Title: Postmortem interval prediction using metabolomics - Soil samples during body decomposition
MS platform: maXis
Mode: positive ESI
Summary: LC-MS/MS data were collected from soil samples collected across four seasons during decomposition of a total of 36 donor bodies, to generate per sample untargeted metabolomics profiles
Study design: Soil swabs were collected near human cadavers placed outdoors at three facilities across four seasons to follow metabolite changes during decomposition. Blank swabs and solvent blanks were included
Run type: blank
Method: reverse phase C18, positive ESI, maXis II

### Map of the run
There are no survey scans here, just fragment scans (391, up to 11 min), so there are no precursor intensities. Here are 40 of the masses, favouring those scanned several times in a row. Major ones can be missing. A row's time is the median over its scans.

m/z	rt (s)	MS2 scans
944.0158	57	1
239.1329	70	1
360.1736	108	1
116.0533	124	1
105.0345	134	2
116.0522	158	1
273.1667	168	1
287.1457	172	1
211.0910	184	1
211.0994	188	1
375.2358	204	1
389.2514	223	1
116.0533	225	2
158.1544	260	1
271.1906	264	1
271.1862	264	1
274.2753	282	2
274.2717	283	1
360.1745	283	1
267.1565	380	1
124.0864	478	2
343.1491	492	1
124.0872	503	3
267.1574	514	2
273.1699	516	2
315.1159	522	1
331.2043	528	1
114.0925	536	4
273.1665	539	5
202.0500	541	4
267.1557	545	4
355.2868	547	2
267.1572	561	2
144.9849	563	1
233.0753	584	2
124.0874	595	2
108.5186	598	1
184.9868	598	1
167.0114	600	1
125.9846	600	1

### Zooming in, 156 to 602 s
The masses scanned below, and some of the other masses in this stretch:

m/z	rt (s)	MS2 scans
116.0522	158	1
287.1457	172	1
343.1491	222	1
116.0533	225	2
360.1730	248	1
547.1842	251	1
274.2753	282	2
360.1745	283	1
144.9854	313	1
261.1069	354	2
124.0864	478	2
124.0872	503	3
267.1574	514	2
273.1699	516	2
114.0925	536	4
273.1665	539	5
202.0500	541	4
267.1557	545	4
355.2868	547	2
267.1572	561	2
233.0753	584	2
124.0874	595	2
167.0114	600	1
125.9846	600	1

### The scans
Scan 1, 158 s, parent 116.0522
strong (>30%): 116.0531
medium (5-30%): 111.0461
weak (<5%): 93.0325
The ion is C5H10NS+. This scan alone may not settle the call.

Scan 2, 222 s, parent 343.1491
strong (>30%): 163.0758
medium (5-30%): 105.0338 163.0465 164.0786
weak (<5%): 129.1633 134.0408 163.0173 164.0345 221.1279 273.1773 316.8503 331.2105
[M+H]+ of C20H22O5; best candidate, uncertain: Di(propylene glycol) dibenzoate, CC(COCC(C)OC(=O)c1ccccc1)OC(=O)c1ccccc1. This scan alone may not settle the call. Confidence 0.57.
Possible structures for C20H22O5 [M+H]+ (probability):
- Di(propylene glycol) dibenzoate, CC(COCC(C)OC(=O)c1ccccc1)OC(=O)c1ccccc1 (57%)
- 2-(2-benzoyloxypropoxy)propyl benzoate, CC(COC(=O)c1ccccc1)OCC(C)OC(=O)c1ccccc1 (5%)
- none of these (38%)

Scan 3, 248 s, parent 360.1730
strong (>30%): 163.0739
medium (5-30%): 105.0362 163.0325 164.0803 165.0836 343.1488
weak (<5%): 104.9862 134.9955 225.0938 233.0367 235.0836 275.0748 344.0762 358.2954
Formula candidates: C19H26N3O2S+ 0.77. The first would be C19H25N3O2S as [M+H]+. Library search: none.

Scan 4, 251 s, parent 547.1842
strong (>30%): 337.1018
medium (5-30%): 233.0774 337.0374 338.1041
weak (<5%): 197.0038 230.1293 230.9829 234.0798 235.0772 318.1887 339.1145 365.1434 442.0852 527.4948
Formula candidates: C25H31N4O8S+ 0.10. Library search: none.

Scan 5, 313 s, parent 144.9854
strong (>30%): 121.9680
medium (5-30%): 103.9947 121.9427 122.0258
Reads as metal adduct ion. Confidence 0.53.

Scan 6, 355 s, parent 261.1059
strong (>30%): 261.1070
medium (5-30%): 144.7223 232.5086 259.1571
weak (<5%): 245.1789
The ion is C13H18NaO4+. This ion alone may not settle the call.

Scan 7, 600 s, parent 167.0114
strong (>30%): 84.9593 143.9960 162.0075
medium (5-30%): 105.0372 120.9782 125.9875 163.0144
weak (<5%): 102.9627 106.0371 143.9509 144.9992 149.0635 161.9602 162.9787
Reads as calcium adduct ion (CaC5H7N2O2+). Confidence 0.86.

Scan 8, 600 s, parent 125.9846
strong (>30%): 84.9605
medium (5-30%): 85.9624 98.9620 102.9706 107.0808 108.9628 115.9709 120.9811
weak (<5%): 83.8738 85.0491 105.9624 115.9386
Reads as calcium adduct ion (CaC3H4NO2+). Confidence 0.65.

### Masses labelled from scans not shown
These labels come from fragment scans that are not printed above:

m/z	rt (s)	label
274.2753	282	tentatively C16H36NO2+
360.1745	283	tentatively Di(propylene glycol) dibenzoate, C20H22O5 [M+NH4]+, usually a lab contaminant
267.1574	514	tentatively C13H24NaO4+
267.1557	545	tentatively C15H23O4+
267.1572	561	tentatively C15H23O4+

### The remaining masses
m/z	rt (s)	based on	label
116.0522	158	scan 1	probably C5H10NS+
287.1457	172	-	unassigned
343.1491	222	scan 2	tentatively Di(propylene glycol) dibenzoate, C20H22O5 [M+H]+, usually a lab contaminant
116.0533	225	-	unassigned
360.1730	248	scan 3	unassigned
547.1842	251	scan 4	unassigned
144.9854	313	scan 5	probably a metal adduct ion
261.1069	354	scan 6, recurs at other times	probably C13H18NaO4+ (perhaps background, or a peak's tail)
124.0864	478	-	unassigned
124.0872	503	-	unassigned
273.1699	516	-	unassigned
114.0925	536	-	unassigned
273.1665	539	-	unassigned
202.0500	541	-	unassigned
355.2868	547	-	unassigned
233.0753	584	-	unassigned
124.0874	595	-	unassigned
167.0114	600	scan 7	probably a calcium adduct ion
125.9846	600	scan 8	probably a calcium adduct ion